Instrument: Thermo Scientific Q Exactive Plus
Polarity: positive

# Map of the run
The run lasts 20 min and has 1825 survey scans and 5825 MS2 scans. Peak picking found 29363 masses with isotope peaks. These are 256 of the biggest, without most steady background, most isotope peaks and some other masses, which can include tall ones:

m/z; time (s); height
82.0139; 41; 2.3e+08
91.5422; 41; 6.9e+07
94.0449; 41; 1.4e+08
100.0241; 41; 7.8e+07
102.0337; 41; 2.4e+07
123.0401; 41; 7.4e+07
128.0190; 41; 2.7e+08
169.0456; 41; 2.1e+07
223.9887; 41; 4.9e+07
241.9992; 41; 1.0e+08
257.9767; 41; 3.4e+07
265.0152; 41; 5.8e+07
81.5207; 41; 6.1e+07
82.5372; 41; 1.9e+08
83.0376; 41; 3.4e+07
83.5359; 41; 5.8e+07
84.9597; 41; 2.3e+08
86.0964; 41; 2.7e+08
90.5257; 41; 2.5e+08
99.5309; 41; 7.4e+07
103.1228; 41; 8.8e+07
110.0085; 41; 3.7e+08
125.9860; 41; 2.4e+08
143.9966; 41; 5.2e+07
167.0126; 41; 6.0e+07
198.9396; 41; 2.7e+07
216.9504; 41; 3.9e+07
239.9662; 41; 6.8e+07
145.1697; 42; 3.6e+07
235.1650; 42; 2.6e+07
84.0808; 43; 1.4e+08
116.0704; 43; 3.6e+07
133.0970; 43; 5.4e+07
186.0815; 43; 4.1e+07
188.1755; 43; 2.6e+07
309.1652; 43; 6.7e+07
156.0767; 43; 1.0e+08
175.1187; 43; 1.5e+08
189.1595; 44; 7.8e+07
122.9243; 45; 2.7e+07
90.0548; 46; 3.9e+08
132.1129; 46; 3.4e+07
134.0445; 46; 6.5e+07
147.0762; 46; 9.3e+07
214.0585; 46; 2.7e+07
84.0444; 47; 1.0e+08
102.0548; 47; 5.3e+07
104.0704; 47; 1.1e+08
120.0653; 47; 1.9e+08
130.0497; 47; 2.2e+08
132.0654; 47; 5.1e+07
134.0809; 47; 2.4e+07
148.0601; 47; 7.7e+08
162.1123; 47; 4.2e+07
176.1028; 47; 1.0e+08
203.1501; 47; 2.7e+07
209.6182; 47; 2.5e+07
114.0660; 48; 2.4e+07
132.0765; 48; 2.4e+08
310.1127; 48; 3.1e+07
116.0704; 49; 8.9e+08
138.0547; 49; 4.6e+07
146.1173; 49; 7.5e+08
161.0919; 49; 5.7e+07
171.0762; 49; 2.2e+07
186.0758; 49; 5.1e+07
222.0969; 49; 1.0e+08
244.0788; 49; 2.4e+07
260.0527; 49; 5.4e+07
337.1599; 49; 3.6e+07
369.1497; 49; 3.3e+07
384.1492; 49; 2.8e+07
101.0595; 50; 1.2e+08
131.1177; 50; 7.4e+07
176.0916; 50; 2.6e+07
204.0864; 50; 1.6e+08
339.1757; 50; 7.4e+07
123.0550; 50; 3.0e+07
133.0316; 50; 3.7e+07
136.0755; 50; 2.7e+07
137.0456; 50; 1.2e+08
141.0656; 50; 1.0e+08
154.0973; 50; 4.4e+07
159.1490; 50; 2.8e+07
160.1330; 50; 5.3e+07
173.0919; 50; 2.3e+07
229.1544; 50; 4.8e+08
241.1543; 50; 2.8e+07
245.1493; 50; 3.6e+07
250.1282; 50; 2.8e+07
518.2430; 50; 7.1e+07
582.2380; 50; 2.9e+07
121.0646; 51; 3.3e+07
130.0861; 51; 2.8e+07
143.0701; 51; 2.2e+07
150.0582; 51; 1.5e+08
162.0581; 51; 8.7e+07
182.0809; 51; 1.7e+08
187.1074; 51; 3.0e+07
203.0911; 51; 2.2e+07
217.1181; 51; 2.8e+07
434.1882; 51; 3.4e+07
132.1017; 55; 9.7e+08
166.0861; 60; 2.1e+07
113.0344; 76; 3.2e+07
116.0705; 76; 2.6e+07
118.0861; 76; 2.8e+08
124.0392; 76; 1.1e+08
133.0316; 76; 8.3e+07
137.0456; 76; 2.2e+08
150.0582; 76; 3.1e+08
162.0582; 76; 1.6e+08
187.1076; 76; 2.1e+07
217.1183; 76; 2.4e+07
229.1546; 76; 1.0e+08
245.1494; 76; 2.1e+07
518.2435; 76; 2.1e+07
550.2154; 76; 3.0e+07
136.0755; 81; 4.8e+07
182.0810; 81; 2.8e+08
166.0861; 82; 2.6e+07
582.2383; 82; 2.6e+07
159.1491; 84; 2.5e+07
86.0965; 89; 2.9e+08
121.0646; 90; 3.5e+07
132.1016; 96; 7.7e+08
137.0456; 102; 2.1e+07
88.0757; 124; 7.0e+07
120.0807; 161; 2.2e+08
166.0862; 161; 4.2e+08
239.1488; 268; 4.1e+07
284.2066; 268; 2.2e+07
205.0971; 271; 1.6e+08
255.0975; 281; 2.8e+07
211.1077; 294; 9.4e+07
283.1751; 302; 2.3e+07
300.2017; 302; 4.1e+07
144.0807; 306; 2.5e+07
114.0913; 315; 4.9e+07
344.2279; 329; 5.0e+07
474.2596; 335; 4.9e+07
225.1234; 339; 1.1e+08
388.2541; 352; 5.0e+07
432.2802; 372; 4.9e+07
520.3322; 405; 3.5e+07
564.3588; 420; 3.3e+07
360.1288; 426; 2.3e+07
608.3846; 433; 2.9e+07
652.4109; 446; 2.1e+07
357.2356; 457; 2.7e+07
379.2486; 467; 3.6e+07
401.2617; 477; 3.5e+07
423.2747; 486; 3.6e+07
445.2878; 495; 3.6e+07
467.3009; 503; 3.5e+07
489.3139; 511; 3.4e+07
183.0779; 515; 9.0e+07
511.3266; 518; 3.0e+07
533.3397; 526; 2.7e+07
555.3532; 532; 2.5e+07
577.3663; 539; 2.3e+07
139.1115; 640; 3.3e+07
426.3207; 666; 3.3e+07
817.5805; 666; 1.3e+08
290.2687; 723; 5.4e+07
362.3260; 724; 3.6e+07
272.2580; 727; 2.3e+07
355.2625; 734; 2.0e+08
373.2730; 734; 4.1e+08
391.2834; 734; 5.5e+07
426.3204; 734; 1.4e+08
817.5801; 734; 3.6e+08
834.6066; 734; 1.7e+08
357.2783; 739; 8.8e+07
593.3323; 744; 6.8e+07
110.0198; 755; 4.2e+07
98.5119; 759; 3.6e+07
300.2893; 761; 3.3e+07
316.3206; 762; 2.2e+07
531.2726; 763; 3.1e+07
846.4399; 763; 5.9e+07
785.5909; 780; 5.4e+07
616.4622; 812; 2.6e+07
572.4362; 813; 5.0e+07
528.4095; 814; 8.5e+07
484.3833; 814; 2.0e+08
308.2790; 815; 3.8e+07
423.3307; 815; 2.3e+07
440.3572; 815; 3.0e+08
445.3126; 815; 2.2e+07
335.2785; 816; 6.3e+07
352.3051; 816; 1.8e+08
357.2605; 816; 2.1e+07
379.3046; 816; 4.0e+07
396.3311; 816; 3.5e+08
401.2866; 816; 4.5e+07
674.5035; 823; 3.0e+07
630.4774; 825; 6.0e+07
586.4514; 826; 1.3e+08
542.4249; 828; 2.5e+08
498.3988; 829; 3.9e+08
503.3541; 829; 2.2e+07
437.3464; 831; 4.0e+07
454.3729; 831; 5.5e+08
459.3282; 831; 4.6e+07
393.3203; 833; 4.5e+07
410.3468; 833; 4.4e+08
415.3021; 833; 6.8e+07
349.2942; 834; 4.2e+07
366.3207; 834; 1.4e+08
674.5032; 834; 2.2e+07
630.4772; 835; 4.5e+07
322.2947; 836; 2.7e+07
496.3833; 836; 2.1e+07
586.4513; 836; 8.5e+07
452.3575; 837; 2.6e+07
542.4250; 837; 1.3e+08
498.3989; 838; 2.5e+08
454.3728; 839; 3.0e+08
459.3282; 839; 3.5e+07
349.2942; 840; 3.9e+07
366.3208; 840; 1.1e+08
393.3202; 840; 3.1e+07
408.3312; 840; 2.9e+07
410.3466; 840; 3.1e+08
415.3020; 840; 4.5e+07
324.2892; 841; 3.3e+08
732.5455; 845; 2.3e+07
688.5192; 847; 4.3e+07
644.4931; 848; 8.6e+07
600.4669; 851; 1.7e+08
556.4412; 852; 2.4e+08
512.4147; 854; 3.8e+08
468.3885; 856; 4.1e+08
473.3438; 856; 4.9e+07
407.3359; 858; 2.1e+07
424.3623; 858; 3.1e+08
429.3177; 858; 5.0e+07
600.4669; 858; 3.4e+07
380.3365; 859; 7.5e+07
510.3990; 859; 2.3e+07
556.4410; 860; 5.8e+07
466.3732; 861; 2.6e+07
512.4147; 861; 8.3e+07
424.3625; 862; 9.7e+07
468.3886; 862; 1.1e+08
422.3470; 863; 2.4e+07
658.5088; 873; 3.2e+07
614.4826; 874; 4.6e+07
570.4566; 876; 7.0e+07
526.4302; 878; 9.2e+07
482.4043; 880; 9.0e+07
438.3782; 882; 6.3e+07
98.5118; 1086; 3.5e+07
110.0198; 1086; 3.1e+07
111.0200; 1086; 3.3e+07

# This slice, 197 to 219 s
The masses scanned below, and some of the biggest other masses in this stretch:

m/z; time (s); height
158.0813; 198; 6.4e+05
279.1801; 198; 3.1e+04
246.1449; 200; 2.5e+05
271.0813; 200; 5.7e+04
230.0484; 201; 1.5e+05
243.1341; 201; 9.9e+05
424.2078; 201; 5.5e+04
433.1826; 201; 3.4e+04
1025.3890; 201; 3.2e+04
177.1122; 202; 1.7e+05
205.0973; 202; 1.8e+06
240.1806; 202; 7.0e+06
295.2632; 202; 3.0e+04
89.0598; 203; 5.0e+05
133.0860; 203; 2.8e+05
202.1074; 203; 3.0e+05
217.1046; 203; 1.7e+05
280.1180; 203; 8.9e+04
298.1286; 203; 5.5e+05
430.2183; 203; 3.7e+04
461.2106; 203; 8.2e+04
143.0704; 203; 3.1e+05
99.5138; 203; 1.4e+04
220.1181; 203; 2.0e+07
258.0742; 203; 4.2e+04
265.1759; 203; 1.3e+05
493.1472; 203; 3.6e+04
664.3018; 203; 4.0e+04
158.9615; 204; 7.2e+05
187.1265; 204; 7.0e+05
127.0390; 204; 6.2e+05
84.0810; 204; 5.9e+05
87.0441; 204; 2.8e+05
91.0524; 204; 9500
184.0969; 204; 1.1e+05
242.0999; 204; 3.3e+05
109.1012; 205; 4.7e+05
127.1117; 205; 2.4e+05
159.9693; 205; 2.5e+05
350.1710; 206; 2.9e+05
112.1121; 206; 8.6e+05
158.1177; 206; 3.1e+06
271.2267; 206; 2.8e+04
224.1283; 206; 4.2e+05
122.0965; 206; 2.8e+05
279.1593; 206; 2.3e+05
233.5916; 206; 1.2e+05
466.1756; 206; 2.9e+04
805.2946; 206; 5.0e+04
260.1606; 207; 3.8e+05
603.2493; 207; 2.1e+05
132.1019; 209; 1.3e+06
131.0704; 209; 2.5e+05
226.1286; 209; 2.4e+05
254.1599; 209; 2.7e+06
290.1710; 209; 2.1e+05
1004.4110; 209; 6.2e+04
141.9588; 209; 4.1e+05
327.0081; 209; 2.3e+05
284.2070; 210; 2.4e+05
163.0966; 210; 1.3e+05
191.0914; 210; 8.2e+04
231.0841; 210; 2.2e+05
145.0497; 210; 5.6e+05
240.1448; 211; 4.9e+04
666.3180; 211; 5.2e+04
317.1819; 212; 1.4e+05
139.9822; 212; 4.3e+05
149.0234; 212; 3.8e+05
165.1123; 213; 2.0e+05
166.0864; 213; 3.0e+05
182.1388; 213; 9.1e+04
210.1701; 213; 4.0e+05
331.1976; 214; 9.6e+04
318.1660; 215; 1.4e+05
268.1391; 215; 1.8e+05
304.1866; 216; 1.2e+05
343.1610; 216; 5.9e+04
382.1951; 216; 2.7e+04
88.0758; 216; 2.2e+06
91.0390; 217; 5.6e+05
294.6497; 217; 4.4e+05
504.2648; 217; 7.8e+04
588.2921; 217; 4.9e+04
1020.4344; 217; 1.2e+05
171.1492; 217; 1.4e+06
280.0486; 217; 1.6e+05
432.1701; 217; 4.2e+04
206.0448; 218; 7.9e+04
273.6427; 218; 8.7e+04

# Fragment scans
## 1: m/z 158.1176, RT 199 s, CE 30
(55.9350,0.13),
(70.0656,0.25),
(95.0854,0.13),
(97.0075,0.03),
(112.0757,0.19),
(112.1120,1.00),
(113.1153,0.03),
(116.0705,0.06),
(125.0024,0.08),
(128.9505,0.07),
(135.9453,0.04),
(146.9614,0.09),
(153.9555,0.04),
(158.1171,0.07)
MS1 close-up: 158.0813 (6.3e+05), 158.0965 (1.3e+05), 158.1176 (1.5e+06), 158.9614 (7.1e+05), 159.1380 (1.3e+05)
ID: Ion C8H16NO2+, likely [M+H]+ of C8H15NO2; structure open. Estimated probability 0.87.
Peak assignments: 158.1171 precursor | 116.0705 C5H10NO2+ (C3H6 lost) | 112.1120 C7H14N+ (CH2O2 lost) | 112.0757 C6H10NO+ (C2H6O lost) | 95.0854 C7H11+ (CH5NO2 lost) | 70.0656 C4H8N+ (C4H8O2 lost)
Ranked candidates for C8H15NO2 [M+H]+: 2-aminooct-5-enoic acid, CCC=CCCC(N)C(=O)O (47%) | other (53%)

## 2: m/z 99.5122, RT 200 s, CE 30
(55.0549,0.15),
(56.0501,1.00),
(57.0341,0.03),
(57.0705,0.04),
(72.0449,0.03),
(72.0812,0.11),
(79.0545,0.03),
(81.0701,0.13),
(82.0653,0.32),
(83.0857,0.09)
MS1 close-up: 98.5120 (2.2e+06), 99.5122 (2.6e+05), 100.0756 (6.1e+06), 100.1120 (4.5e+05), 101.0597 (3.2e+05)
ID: No annotation. The spectrum may be mixed.

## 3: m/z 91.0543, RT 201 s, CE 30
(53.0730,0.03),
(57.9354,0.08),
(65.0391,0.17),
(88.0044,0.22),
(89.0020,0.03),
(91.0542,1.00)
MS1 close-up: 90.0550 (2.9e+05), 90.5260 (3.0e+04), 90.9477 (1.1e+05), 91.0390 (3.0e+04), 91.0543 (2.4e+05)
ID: Tentative composition C7H7+. A better scan would help confirm this.

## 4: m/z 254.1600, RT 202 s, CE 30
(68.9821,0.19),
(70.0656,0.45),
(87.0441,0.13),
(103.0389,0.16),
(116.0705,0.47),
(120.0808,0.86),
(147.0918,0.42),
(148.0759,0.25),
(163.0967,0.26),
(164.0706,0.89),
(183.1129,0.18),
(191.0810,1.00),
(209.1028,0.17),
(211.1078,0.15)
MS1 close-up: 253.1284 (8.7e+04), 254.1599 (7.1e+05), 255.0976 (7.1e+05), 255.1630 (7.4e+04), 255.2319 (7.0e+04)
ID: Tentative composition C10H24NO6+. A better scan would help confirm this. Much of the strong signal is not assigned to this ion.

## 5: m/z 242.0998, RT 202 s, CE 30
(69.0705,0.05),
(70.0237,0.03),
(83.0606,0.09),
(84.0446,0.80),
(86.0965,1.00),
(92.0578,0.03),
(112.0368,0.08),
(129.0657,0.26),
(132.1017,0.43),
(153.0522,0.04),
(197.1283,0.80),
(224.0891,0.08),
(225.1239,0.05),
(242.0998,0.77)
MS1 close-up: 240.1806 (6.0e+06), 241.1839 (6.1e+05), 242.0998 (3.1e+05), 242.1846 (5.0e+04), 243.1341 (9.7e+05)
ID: [M+Na]+ of C9H17NO5; best candidate, uncertain: pantothenic acid, CC(C)(CO)C(O)C(=O)NCCC(=O)O. Estimated probability 0.59.
Peak assignments: 242.0998 precursor | 224.0891 C9H15NNaO4+ (H2O lost) | 132.1017 C6H14NO2+ | 112.0368 C3H7NNaO2+ | 86.0965 C5H12N+ | 84.0446 C4H6NO+ | 69.0705 C5H9+
Ranked candidates for C9H17NO5 [M+Na]+: pantothenic acid, CC(C)(CO)C(O)C(=O)NCCC(=O)O (59%) | other (41%)

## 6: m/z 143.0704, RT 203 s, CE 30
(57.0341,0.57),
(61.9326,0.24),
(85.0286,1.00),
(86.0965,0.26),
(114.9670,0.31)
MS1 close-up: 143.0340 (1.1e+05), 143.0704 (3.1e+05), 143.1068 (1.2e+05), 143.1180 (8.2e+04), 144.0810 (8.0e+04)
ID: Low-mass fragments fit 85.0286 C4H5O2+, 57.0341 C3H5O+. The spectrum may be mixed.

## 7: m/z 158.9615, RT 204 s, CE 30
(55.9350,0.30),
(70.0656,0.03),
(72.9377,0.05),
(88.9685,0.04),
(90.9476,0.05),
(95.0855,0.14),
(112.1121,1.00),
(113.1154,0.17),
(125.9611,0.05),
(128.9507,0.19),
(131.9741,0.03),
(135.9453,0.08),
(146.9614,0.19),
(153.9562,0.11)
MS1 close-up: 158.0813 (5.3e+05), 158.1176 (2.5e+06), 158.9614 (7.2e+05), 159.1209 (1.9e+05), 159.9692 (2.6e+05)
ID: Reads as salt cluster ion. Estimated probability 0.65.

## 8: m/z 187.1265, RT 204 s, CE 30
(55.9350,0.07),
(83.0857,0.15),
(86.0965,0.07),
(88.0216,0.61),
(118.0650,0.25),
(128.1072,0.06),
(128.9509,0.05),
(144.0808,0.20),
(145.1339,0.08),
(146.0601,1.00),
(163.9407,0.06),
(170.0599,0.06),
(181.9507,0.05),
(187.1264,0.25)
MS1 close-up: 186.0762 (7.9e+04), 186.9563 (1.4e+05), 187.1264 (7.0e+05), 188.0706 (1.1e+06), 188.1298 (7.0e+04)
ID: The ion is C9H19N2S+. A better scan would help confirm this. Much of the strong signal is not assigned to this ion.

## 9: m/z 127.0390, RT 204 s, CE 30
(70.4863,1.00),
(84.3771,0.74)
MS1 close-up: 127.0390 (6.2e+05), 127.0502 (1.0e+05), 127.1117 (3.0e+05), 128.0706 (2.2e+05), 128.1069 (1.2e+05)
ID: The ion is C6H7O3+. Possibly formed in the source. Much of the strong signal is not assigned to this ion.

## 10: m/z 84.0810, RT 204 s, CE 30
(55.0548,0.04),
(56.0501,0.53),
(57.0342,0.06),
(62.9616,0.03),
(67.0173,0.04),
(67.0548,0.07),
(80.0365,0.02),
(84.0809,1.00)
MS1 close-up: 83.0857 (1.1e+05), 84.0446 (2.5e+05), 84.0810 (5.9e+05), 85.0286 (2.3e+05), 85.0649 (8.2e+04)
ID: The ion is C5H10N+. Possibly formed in the source. Estimated probability 1.00.
Peak assignments: 84.0809 precursor | 67.0548 C5H7+ (NH3 lost) | 56.0501 C3H6N+ (C2H4 lost) | 55.0548 C4H7+ (CH3N lost)

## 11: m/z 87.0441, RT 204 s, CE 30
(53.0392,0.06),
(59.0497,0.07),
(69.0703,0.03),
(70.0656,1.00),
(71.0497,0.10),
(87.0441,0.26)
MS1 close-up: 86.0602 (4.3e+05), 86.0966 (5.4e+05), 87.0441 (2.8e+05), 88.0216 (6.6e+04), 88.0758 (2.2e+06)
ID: Low-mass fragments fit 71.0497 C4H7O+, 59.0497 C3H7O+, 53.0392 C4H5+.

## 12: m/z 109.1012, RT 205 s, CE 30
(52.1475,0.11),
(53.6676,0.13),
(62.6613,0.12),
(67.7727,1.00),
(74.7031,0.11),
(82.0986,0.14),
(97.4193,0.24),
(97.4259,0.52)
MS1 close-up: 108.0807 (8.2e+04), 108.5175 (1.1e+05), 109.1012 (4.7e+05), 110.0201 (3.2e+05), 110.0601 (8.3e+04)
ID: Tentative composition C8H13+. Possibly formed in the source. Much of the strong signal is not assigned to this ion.

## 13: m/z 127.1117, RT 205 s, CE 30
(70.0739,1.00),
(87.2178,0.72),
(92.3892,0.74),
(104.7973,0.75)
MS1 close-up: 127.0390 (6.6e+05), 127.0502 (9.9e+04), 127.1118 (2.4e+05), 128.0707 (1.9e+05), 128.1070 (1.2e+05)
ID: Tentative composition C8H15O+. Another ion of the same compound would help confirm this. Much of the strong signal is not assigned to this ion. The spectrum may be mixed.

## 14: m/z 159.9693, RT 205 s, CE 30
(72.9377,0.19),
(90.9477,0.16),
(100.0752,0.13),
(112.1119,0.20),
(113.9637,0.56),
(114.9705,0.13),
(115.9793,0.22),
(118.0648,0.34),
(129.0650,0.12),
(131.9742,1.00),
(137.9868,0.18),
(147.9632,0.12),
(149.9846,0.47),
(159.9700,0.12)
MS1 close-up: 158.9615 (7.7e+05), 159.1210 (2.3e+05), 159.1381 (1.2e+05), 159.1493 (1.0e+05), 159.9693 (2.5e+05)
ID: Reads as inorganic or metal-containing ion. Estimated probability 0.80.

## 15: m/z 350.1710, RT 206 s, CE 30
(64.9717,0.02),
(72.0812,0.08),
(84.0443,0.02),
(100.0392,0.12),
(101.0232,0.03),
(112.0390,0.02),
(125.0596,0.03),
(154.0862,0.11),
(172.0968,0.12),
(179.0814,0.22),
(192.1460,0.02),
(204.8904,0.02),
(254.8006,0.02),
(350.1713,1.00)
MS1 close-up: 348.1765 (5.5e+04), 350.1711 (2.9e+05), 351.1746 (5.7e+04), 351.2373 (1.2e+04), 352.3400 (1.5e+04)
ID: Ion C17H24N3O5+, likely [M+H]+ of C17H23N3O5; structure open. Estimated probability 0.79.
Peak assignments: 350.1713 precursor | 179.0814 C9H11N2O2+ | 172.0968 C8H14NO3+ | 154.0862 C8H12NO2+ | 125.0596 C7H9O2+ | 112.0390 C5H6NO2+ | 101.0232 C4H5O3+ | 100.0392 C4H6NO2+ | 84.0443 C4H6NO+ | 72.0812 C4H10N+

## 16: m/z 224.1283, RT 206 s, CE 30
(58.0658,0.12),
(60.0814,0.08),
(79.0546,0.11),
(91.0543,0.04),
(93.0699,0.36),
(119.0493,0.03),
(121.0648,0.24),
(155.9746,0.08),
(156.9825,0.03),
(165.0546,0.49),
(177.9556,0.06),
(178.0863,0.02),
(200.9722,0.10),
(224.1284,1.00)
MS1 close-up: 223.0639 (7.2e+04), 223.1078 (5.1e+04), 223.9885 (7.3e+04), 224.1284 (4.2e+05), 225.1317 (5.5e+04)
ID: The ion is C12H18NO3+. Estimated probability 1.00.
Peak assignments: 224.1284 precursor | 178.0863 C10H12NO2+ (C2H6O lost) | 165.0546 C9H9O3+ (C3H9N lost) | 121.0648 C8H9O+ | 119.0493 C8H7O+ | 93.0699 C7H9+ | 91.0543 C7H7+ | 79.0546 C6H7+ | 60.0814 C3H10N+ | 58.0658 C3H8N+

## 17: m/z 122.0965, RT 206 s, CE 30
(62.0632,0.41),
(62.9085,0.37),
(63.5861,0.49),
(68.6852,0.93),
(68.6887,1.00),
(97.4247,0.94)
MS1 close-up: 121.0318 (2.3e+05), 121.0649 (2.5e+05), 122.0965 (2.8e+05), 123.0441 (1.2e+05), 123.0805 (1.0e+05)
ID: The ion is C8H12N+. Possibly formed in the source. Much of the strong signal is not assigned to this ion.

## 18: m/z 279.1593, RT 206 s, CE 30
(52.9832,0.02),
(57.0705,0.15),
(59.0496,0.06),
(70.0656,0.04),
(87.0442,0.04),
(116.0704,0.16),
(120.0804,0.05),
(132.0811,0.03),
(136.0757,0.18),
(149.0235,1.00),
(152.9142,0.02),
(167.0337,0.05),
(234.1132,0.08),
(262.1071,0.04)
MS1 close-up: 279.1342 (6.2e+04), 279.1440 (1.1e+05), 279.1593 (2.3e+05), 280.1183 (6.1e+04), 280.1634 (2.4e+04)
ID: Ion C16H23O4+, likely [M+H]+ of C16H22O4; structure open. Estimated probability 0.81. Likely class: Benzene and substituted derivatives.
Peak assignments: 167.0337 C8H7O4+ | 149.0235 C8H5O3+ | 59.0496 C3H7O+ | 57.0705 C4H9+
Ranked candidates for C16H22O4 [M+H]+: Diisobutyl phthalate, CC(C)COC(=O)c1ccccc1C(=O)OCC(C)C (23%) | Octyl hydrogen phthalate, CCCCCCCCOC(=O)c1ccccc1C(=O)O (10%) | Dibutyl phthalate, CCCCOC(=O)c1ccccc1C(=O)OCCCC (8%) | other (59%)

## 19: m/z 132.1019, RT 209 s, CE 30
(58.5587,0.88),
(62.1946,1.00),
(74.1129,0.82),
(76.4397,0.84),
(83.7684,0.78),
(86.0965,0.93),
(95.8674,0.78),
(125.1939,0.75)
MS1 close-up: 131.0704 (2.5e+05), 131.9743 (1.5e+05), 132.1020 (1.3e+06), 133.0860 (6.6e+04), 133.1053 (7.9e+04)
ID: The ion is C6H14NO2+. A better scan would help confirm this. Much of the strong signal is not assigned to this ion.

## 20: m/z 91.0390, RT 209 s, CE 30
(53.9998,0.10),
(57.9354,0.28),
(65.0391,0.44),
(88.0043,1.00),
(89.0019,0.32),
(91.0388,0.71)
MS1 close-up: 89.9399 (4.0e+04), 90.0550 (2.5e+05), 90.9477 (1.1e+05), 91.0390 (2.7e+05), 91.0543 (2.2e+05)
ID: Tentative composition C3H7O3+. The spectrum may be mixed.

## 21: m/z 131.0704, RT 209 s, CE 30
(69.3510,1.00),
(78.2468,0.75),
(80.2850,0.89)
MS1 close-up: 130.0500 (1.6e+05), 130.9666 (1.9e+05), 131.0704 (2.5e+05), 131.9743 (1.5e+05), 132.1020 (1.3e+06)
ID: Tentative composition C6H11O3+. A better scan would help confirm this. Much of the strong signal is not assigned to this ion. The spectrum may be mixed.

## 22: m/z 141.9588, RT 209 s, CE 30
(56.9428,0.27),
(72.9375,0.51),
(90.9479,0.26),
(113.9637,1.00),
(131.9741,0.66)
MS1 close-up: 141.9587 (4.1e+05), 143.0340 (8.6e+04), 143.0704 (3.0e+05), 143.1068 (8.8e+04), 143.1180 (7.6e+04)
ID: Reads as inorganic or metal-containing ion. Estimated probability 0.80.

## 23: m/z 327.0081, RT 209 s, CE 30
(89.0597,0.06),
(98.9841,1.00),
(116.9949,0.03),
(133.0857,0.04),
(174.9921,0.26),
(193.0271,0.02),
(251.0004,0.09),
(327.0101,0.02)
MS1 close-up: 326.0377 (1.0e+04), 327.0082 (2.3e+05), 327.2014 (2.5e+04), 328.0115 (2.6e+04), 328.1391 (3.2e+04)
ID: Tentative composition C9H19Cl3O4P+. Estimated probability 0.80.
Ranked candidates for C9H18Cl3O4P [M+H]+: Tris(2-chloropropyl) phosphate, CC(Cl)COP(=O)(OCC(C)Cl)OCC(C)Cl (19%) | Tris(1-chloro-2-propyl)phosphate, CC(CCl)OP(=O)(OC(C)CCl)OC(C)CCl (17%) | bis(1-chloropropan-2-yl) 2-chloropropyl phosphate, CC(Cl)COP(=O)(OC(C)CCl)OC(C)CCl (6%) | 1-chloropropan-2-yl bis(2-chloropropyl) phosphate, CC(Cl)COP(=O)(OCC(C)Cl)OC(C)CCl (4%) | Tris(3-chloropropyl) phosphate, O=P(OCCCCl)(OCCCCl)OCCCCl (4%) | other (50%)

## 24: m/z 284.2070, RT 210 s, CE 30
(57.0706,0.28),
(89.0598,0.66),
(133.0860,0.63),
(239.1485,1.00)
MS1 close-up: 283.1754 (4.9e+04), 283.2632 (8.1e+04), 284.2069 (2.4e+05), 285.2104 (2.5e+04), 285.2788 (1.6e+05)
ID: Ion C12H30NO6+, likely [M+NH4]+ of C12H26O6; structure open. Estimated probability 0.86. Likely class: Organooxygen compounds. A better scan would help confirm this.
Peak assignments: 239.1485 C10H23O6+ (C2H7N lost) | 89.0598 C4H9O2+ | 57.0706 C4H9+
Ranked candidates for C12H26O6 [M+NH4]+: 3,6,9,12,15-Pentaoxaheptadecan-1-ol, CCOCCOCCOCCOCCOCCO (49%) | other (51%)

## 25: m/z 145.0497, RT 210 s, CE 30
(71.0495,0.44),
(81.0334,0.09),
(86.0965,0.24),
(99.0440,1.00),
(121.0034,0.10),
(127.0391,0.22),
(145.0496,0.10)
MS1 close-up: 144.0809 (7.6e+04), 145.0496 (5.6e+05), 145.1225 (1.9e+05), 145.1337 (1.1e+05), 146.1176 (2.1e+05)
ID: Formula C6H8O4 ([M+H]+), rings plus double bonds: 3. No structure assigned.
Peak assignments: 145.0496 precursor | 127.0391 C6H7O3+ (H2O lost) | 99.0440 C5H7O2+ (CH2O2 lost) | 81.0334 C5H5O+ (CH2O2 + H2O lost) | 71.0495 C4H7O+ (C2H2O3 lost)

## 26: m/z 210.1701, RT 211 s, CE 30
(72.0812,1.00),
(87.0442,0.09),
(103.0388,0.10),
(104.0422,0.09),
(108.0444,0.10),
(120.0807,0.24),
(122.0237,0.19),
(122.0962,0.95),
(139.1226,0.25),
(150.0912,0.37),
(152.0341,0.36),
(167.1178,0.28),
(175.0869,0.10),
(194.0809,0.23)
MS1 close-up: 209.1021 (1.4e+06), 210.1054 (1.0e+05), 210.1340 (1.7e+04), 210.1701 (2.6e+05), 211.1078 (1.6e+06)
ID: Tentative composition C9H24NO4+. The call may need more than this one scan.

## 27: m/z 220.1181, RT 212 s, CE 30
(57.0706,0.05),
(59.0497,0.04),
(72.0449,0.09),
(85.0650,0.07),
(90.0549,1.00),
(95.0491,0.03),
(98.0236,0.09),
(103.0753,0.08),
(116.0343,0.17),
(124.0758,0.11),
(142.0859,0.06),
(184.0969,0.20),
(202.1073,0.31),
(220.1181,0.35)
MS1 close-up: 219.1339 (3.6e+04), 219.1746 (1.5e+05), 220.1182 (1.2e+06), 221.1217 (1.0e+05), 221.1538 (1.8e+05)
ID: Appears at about the same time as scan 5, and the two masses fit one molecule, C9H17NO5, as [M+Na]+ there and [M+H]+ here. [M+H]+, C9H17NO5, CC(C)(CO)C(O)C(=O)NCCC(=O)O, pantothenic acid [level 2].
Peak assignments: 220.1181 precursor | 202.1073 C9H16NO4+ (H2O lost) | 184.0969 C9H14NO3+ (2 H2O lost) | 142.0859 C7H12NO2+ (C2H6O3 lost) | 124.0758 C7H10NO+ | 116.0343 C4H6NO3+ | 103.0753 C5H11O2+ | 98.0236 C4H4NO2+ | 95.0491 C6H7O+ | 90.0549 C3H8NO2+ | 85.0650 C5H9O+ | 72.0449 C3H6NO+ | 59.0497 C3H7O+ | 57.0706 C4H9+

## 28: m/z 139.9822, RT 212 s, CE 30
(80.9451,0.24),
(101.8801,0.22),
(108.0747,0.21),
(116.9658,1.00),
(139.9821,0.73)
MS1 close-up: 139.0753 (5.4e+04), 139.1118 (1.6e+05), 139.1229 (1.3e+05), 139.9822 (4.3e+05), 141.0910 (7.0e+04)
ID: Reads as inorganic or metal-containing ion. Estimated probability 0.65.

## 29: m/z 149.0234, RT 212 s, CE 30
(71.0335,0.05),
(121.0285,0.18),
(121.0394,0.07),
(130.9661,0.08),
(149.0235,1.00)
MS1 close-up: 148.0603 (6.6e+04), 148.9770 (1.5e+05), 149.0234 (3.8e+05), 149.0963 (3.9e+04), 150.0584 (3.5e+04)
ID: Tentative composition C8H5O3+.

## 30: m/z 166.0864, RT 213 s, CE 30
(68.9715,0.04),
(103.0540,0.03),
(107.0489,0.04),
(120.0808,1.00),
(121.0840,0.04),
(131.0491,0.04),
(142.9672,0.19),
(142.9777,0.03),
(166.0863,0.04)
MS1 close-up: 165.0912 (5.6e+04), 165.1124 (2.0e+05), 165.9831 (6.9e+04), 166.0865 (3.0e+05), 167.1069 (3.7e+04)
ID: The ion is C9H12NO2+. Estimated probability 1.00. Likely class: Carboxylic acids and derivatives.
Peak assignments: 166.0863 precursor | 120.0808 C8H10N+ (CH2O2 lost)

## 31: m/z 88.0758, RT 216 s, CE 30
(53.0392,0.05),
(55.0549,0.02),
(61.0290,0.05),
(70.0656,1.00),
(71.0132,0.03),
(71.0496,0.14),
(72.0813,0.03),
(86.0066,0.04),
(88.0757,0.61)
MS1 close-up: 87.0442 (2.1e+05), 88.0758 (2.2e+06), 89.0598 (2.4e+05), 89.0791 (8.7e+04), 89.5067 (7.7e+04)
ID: Ion C4H10NO+, likely [M+H]+ of C4H9NO; structure open. Estimated probability 0.95.
Peak assignments: 88.0757 precursor | 71.0496 C4H7O+ (NH3 lost) | 70.0656 C4H8N+ (H2O lost) | 53.0392 C4H5+ (H2O + NH3 lost)
Ranked candidates for C4H9NO [M+H]+: 3-iminobutan-2-ol, CC(=N)C(C)O (13%) | 4-iminobutan-2-ol, CC(O)CC=N (8%) | 4-iminobutan-1-ol, N=CCCCO (5%) | other (74%)

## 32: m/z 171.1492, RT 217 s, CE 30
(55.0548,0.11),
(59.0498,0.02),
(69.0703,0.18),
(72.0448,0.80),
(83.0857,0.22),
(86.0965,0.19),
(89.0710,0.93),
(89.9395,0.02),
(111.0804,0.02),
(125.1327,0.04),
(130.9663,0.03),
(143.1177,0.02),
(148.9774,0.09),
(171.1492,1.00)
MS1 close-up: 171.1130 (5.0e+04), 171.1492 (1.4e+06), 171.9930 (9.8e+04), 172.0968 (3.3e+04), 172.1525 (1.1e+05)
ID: Ion C9H19N2O+, likely [M+H]+ of C9H18N2O; structure open. Estimated probability 0.93.
Peak assignments: 171.1492 precursor | 89.0710 C3H9N2O+ (C6H10 lost) | 86.0965 C5H12N+ (C4H7NO lost) | 83.0857 C6H11+ (C3H8N2O lost) | 72.0448 C3H6NO+ (C6H13N lost) | 69.0703 C5H9+ | 55.0548 C4H7+
Ranked candidates for C9H18N2O [M+H]+: 3-Cyclohexyl-1,1-dimethylurea, CN(C)C(=O)NC1CCCCC1 (22%) | other (78%)

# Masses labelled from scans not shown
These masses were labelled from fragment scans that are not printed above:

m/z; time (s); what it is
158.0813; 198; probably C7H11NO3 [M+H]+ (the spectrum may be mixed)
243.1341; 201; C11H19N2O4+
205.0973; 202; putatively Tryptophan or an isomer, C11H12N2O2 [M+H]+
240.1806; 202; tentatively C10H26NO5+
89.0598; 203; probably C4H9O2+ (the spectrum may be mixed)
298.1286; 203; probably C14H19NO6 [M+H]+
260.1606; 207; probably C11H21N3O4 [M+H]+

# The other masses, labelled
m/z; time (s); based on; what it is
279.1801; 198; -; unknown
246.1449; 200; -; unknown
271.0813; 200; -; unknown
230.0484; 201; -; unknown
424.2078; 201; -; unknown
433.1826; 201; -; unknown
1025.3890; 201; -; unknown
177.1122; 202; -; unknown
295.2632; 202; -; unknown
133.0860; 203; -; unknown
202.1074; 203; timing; probably [M+H-H2O]+ of the molecule that gives 220.1181 (putatively pantothenic acid)
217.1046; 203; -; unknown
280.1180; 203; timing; probably [M+H-H2O]+ of the molecule that gives 298.1286 (C14H19NO6)
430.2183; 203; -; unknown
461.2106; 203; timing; probably [2M+Na]+ of the molecule that gives 220.1181 (putatively pantothenic acid)
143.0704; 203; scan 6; unknown
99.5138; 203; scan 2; unknown
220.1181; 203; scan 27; putatively pantothenic acid, C9H17NO5 [M+H]+
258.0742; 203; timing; probably [M+K]+ of the molecule that gives 220.1181 (putatively pantothenic acid)
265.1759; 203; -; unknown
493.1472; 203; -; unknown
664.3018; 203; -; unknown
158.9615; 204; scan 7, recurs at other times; probably a salt cluster ion (perhaps background, or a peak's tail)
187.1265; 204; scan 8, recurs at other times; probably C9H19N2S+ (the spectrum may be mixed) (perhaps background, or a peak's tail)
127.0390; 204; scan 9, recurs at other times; probably C6H7O3+ (the spectrum may be mixed) (perhaps background, or a peak's tail)
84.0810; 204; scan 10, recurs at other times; C5H10N+ (perhaps background, or a peak's tail)
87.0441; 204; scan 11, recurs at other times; unknown (perhaps background, or a peak's tail)
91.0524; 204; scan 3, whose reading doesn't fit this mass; unknown
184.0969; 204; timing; probably [M+H-2H2O]+ of the molecule that gives 220.1181 (putatively pantothenic acid)
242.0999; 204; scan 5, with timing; probably [M+Na]+ of the molecule that gives 220.1181 (putatively pantothenic acid)
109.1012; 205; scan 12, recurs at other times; tentatively C8H13+ (the spectrum may be mixed) (perhaps background, or a peak's tail)
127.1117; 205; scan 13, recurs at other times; tentatively C8H15O+ (the spectrum may be mixed) (perhaps background, or a peak's tail)
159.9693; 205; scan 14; probably an inorganic or metal-containing ion
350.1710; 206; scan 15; probably C17H23N3O5 [M+H]+
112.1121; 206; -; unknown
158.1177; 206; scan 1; probably C8H15NO2 [M+H]+
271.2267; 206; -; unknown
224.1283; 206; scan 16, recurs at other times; C12H18NO3+ (perhaps background, or a peak's tail)
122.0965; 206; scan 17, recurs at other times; probably C8H12N+ (the spectrum may be mixed) (perhaps background, or a peak's tail)
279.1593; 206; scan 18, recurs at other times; probably C16H22O4 [M+H]+ (perhaps background, or a peak's tail)
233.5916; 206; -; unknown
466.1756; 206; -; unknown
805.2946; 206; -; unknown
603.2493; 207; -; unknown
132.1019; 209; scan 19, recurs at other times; probably C6H14NO2+ (the spectrum may be mixed) (perhaps background, or a peak's tail)
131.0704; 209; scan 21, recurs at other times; tentatively C6H11O3+ (the spectrum may be mixed) (perhaps background, or a peak's tail)
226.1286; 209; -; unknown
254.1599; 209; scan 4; tentatively C10H24NO6+ (the spectrum may be mixed)
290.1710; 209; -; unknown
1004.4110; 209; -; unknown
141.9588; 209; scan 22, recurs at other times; probably an inorganic or metal-containing ion (perhaps background, or a peak's tail)
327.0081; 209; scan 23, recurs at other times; tentatively C9H19Cl3O4P+ (perhaps background, or a peak's tail)
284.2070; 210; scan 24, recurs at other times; probably C12H26O6 [M+NH4]+ (perhaps background, or a peak's tail)
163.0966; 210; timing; probably an in-source fragment of the molecule that gives 254.1599 (tentatively C10H24NO6+)
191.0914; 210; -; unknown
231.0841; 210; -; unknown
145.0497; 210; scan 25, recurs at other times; probably C6H8O4 [M+H]+ (perhaps background, or a peak's tail)
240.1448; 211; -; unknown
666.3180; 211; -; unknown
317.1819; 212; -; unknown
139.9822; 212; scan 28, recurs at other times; probably an inorganic or metal-containing ion (perhaps background, or a peak's tail)
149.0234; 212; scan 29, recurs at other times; tentatively C8H5O3+ (perhaps background, or a peak's tail)
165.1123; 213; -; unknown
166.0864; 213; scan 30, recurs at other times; C9H12NO2+ (perhaps background, or a peak's tail)
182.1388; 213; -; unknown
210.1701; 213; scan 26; tentatively C9H24NO4+
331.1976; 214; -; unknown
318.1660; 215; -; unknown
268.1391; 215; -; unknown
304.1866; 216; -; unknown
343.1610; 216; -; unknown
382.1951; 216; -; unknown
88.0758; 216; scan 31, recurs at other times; probably C4H9NO [M+H]+ (perhaps background, or a peak's tail)
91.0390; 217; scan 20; tentatively C3H7O3+ (the spectrum may be mixed)
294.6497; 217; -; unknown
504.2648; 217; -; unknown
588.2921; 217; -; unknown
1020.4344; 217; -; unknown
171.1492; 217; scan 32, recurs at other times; probably C9H18N2O [M+H]+ (perhaps background, or a peak's tail)
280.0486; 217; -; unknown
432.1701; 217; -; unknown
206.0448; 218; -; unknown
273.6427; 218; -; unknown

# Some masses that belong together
- At 203 s, 2 masses probably come from one molecule, C14H19NO6: 298.1286 [M+H]+ and 280.1180 [M+H-H2O]+.
- At 203 s, 6 masses probably come from one molecule, putatively pantothenic acid (C9H17NO5): 220.1181 [M+H]+, 242.0999 [M+Na]+, 258.0742 [M+K]+, 202.1074 [M+H-H2O]+, 184.0969 [M+H-2H2O]+ and 461.2106 [2M+Na]+.